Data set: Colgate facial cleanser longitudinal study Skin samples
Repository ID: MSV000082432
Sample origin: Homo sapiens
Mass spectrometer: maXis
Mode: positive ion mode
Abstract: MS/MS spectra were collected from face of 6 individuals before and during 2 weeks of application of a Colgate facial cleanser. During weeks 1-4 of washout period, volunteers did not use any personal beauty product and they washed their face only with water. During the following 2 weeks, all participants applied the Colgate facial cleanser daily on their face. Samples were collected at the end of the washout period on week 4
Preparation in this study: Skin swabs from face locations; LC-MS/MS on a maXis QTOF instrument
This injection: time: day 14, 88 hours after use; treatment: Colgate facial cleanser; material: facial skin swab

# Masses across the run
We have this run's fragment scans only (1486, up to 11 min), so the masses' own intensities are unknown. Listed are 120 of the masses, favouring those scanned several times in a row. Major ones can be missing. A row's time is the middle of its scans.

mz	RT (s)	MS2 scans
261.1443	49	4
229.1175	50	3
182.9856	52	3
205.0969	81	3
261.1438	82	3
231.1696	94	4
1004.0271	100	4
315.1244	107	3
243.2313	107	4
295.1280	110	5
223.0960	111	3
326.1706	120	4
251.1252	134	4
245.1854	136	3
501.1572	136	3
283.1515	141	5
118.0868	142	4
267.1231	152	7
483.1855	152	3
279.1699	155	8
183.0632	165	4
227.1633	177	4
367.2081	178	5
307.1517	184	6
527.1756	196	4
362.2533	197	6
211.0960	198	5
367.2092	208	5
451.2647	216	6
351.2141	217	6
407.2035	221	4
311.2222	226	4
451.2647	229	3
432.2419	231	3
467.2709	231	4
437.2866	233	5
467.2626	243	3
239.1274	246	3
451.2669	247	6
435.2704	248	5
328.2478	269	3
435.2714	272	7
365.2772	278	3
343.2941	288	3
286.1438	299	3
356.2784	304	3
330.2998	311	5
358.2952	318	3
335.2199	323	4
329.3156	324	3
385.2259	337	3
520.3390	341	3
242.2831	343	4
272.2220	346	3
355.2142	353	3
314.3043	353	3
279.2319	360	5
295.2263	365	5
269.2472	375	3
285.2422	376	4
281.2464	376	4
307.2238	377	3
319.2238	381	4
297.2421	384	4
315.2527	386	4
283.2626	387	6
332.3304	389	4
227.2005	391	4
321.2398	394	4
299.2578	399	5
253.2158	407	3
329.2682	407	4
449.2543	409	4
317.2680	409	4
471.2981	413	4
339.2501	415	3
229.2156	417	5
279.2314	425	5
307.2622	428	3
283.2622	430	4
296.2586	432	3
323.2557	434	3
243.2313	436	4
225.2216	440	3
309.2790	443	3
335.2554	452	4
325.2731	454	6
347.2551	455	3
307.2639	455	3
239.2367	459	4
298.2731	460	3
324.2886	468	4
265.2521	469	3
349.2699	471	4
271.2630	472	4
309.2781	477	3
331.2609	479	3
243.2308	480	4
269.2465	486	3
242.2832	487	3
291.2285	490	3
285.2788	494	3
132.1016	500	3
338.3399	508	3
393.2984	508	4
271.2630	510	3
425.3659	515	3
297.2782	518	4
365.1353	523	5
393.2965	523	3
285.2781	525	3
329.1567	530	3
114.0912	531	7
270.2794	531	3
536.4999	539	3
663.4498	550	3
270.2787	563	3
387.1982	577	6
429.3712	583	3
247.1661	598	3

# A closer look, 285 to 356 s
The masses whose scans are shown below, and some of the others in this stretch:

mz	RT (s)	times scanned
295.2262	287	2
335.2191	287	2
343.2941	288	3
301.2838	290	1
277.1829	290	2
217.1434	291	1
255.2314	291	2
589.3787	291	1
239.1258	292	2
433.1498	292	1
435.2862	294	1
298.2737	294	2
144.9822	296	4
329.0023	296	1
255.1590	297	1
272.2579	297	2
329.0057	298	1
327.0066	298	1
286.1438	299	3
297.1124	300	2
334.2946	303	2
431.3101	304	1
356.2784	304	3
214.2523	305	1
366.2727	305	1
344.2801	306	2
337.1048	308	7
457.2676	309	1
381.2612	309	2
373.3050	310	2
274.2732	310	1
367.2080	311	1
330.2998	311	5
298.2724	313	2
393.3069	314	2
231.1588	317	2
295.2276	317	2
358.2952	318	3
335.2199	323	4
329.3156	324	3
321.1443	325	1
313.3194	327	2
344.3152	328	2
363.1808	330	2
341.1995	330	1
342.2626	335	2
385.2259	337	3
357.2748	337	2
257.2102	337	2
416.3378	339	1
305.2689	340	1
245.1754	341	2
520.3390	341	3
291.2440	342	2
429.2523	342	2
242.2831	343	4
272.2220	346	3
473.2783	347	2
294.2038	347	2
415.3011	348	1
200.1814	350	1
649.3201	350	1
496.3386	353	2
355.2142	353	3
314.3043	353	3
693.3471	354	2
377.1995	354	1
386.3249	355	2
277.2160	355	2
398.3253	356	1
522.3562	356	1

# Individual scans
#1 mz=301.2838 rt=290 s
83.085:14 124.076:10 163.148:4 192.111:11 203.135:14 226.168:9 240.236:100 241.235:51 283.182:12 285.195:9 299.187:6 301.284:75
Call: Ion formula C17H37N2O2+; adduct and structure open. This scan alone may not settle the call. Some main peaks are unassigned, so the spectrum may be mixed.

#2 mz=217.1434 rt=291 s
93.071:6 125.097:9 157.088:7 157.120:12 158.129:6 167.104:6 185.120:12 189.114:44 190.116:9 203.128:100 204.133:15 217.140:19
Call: Likely formula C11H20O4 ([M+H]+, ion C11H21O4+). This scan alone may not settle the call. Estimated probability 0.70.
Possible structures for C11H20O4 [M+H]+ (probability): Undecanedioic acid, O=C(O)CCCCCCCCCC(=O)O: 0.13; Dimethyl azelate, COC(=O)CCCCCCCC(=O)OC: 0.09; 10-Methoxy-10-oxodecanoic acid, COC(=O)CCCCCCCCC(=O)O: 0.06; none of these: 0.72

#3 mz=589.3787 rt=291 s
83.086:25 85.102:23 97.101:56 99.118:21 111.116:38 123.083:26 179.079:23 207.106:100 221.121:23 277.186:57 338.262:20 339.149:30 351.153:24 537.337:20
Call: Ion formula C28H61O8S2+; adduct and structure open. This scan alone may not settle the call.

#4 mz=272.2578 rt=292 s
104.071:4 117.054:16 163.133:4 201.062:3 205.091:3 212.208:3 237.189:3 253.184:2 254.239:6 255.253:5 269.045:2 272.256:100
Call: Likely formula C16H33NO2 ([M+H]+, ion C16H34NO2+).

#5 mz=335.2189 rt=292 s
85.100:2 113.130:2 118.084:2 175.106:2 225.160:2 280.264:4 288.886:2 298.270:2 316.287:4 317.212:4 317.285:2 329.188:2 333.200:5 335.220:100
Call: Ion formula probably C18H32NaO4+. This scan alone may not settle the call.

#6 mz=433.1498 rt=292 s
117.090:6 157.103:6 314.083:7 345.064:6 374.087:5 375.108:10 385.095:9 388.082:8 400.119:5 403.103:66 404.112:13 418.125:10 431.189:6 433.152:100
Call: Likely formula C22H24O9 ([M+H]+, ion C22H25O9+). Estimated probability 0.91. Likely class: Flavonoids.
Possible structures for C22H24O9 [M+H]+ (probability): Agecorynin C, COc1cc(OC)c(-c2cc(=O)c3c(OC)c(OC)c(OC)c(OC)c3o2)cc1OC: 0.11; COc1cc(-c2oc3c(OC)c(OC)cc(OC)c3c(=O)c2OC)cc(OC)c1OC: 0.06; none of these: 0.83

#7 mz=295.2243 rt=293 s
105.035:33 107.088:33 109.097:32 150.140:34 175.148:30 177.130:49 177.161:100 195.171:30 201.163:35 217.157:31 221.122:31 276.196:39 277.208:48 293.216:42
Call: Ion formula C18H31O3+; adduct and structure open. This scan alone may not settle the call. Some main peaks are unassigned, so the spectrum may be mixed.

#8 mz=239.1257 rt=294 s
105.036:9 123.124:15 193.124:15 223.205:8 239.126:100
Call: Elutes with scan 2, and the two masses fit one molecule, C11H20O4, as [M+H]+ there and [M+Na]+ here. So this ion is probably C11H20NaO4+.

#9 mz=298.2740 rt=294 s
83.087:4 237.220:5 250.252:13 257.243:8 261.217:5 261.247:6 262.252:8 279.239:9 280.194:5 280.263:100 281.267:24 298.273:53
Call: Likely formula C18H35NO2 ([M+H]+, ion C18H36NO2+). This scan alone may not settle the call. Estimated probability 0.77.

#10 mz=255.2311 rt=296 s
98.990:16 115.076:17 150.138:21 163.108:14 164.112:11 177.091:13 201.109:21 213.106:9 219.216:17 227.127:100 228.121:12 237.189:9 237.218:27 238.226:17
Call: Likely formula C16H30O2 ([M+H]+, ion C16H31O2+). Some main peaks are unassigned, so the spectrum may be mixed.

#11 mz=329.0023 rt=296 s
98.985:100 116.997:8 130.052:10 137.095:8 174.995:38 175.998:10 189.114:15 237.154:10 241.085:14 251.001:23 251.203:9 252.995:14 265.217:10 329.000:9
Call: Ion formula probably C10H14KN2O4S2+. Estimated probability 0.79.
Possible structures for C10H14N2O4S2 [M+K]+ (probability): sultiame, NS(=O)(=O)c1ccc(N2CCCCS2(=O)=O)cc1: 0.34; none of these: 0.66

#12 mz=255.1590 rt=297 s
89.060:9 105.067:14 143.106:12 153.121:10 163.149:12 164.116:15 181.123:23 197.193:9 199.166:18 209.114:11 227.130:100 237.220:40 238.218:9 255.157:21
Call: Ion formula probably C14H23O4+. This scan alone may not settle the call. Some main peaks are unassigned, so the spectrum may be mixed.

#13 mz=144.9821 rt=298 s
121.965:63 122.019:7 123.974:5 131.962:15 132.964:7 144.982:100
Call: Ion formula probably C5H2N2NaS+. This scan alone may not settle the call.

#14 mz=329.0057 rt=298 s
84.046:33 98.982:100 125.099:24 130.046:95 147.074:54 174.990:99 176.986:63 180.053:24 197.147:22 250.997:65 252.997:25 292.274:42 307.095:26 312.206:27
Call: Unassigned.

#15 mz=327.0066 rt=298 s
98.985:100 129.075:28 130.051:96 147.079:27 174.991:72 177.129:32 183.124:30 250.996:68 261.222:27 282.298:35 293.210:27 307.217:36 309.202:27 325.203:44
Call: Ion formula probably C9H19Cl3O4P+. Some main peaks are unassigned, so the spectrum may be mixed.

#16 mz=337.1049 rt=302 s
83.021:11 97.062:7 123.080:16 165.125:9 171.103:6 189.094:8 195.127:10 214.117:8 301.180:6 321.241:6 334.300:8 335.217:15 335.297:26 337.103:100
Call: Ion formula C18H18NaO5+; adduct and structure open. This ion alone may not settle the call.

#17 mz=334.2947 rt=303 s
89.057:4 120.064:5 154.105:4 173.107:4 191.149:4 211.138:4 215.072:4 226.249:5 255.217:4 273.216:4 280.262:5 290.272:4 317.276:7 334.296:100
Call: Ion formula probably C18H40NO4+. This scan alone may not settle the call.

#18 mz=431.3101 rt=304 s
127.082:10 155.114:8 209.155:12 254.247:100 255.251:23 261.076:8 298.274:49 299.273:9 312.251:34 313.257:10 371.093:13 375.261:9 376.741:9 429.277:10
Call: [M+H]+ of C22H42N2O6; a weak lead is CCCCCCCCCCCCCC(=O)N(CCO)CCN(CC(=O)O)CC(=O)O or something close to it. Estimated probability 0.61. Likely class: Carboxylic acids and derivatives. This scan alone may not settle the call.

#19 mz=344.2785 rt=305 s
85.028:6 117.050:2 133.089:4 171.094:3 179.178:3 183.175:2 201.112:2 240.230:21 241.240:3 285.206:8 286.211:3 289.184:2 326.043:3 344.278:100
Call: Ion formula probably C19H38NO4+. Estimated probability 0.87. Likely class: Fatty Acyls.

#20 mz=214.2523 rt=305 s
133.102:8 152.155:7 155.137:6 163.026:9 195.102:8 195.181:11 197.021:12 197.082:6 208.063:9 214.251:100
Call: Ion formula probably C14H32N+.

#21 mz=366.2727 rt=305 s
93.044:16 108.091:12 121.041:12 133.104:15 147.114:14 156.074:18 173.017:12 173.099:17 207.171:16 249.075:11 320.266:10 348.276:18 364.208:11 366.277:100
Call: Ion formula probably C20H36N3O3+. This scan alone may not settle the call.

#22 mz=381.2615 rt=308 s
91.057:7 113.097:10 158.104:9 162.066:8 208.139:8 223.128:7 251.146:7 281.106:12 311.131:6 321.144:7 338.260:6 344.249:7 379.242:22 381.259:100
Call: Small ions: 113.097 C7H13O+.

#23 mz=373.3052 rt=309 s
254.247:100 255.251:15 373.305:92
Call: [M+H]+ of C20H40N2O4; a weak lead is CCCCCCCCCCCCCC(=O)NCCN(CCO)CC(=O)O or something close to it. Estimated probability 0.60. Likely class: Carboxylic acids and derivatives.

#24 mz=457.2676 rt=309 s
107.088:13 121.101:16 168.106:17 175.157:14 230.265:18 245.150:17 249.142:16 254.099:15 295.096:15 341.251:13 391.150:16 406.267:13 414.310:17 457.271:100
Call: Ion formula probably C24H38N2NaO5+. This ion alone may not settle the call.

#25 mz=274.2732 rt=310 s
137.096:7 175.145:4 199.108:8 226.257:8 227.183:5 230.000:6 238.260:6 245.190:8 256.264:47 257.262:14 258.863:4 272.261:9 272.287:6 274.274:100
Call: Likely formula C16H35NO2 ([M+H]+, ion C16H36NO2+).

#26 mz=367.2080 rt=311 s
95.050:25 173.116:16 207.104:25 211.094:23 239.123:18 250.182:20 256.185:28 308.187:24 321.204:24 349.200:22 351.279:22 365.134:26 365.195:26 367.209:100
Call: Ion formula probably C18H32NaO6+. This ion alone may not settle the call.

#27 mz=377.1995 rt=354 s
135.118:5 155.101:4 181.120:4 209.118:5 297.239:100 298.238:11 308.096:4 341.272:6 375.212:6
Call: Likely formula C16H34O6S ([M+Na]+, ion C16H34NaO6S+). Estimated probability 0.94.
Possible structures for C16H34O6S [M+Na]+ (probability): 2-(2-dodecoxyethoxy)ethyl hydrogen sulfate, CCCCCCCCCCCCOCCOCCOS(=O)(=O)O: 0.46; none of these: 0.54

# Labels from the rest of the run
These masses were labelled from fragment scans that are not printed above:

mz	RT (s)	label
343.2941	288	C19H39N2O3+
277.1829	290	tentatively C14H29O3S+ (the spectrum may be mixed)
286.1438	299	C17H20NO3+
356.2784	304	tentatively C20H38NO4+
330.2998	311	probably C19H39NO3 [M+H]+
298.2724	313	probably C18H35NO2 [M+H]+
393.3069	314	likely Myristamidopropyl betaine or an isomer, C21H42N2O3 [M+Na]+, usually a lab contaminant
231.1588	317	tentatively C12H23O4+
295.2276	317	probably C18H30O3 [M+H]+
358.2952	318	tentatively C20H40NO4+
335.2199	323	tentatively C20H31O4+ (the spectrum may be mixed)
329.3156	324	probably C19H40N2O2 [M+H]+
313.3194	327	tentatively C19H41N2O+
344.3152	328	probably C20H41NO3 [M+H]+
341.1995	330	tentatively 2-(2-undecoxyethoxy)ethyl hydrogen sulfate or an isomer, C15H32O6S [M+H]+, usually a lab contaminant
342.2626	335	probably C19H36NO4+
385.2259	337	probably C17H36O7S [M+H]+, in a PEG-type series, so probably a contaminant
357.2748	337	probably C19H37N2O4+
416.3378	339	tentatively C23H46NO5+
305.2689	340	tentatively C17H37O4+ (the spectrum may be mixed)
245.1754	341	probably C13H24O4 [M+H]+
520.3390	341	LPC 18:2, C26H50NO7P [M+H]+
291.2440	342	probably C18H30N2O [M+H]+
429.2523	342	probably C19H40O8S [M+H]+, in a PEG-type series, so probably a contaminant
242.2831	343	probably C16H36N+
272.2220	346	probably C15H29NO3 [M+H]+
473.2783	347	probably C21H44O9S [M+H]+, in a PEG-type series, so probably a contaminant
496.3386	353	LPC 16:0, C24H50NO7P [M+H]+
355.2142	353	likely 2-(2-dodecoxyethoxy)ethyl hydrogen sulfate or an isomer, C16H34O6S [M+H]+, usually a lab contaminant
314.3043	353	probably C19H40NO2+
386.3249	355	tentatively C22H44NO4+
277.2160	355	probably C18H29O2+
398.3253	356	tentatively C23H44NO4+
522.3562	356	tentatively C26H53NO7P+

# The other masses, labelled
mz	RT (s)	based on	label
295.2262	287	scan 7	probably C18H31O3+ (the spectrum may be mixed)
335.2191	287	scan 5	tentatively C18H32NaO4+
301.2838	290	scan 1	probably C17H37N2O2+ (the spectrum may be mixed)
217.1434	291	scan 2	probably C11H20O4 [M+H]+
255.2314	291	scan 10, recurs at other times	probably C16H30O2 [M+H]+ (the spectrum may be mixed) (perhaps background, or a peak's tail)
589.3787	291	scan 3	probably C28H61O8S2+
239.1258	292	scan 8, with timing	probably [M+Na]+ of the molecule that gives 217.1434 (C11H20O4)
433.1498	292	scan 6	probably C22H24O9 [M+H]+
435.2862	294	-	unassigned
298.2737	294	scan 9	probably C18H35NO2 [M+H]+
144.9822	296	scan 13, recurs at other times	tentatively C5H2N2NaS+ (perhaps background, or a peak's tail)
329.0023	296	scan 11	tentatively C10H14KN2O4S2+
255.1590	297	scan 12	tentatively C14H23O4+ (the spectrum may be mixed)
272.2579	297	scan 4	probably C16H33NO2 [M+H]+
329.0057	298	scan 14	unassigned
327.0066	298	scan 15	tentatively C9H19Cl3O4P+ (the spectrum may be mixed)
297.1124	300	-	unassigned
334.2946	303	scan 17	tentatively C18H40NO4+
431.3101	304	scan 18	tentatively CCCCCCCCCCCCCC(=O)N(CCO)CCN(CC(=O)O)CC(=O)O or an isomer, C22H42N2O6 [M+H]+, usually a lab contaminant
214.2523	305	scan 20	tentatively C14H32N+
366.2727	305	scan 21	tentatively C20H36N3O3+
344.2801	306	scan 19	tentatively C19H38NO4+
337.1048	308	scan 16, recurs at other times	probably C18H18NaO5+ (perhaps background, or a peak's tail)
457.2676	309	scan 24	tentatively C24H38N2NaO5+
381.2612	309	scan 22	unassigned
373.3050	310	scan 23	tentatively CCCCCCCCCCCCCC(=O)NCCN(CCO)CC(=O)O or an isomer, C20H40N2O4 [M+H]+, usually a lab contaminant
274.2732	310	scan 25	probably C16H35NO2 [M+H]+
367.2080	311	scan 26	tentatively C18H32NaO6+
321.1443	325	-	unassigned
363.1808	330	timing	probably [M+Na]+ of the molecule that gives 341.1995 (tentatively 2-(2-undecoxyethoxy)ethyl hydrogen sulfate or an isomer), usually a lab contaminant
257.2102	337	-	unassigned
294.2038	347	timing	probably [M+Na]+ of the molecule that gives 272.2220 (C15H29NO3)
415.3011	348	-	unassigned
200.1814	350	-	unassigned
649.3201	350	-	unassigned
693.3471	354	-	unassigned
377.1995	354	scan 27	probably C16H34O6S [M+Na]+

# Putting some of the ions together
- At 291 s, 2 masses probably come from one molecule, C11H20O4: 217.1434 [M+H]+ and 239.1258 [M+Na]+.
- At 330 s, 2 masses probably come from one molecule, tentatively 2-(2-undecoxyethoxy)ethyl hydrogen sulfate or an isomer (C15H32O6S), usually a lab contaminant: 341.1995 [M+H]+ and 363.1808 [M+Na]+.
- At 346 s, 2 masses probably come from one molecule, C15H29NO3: 272.2220 [M+H]+ and 294.2038 [M+Na]+.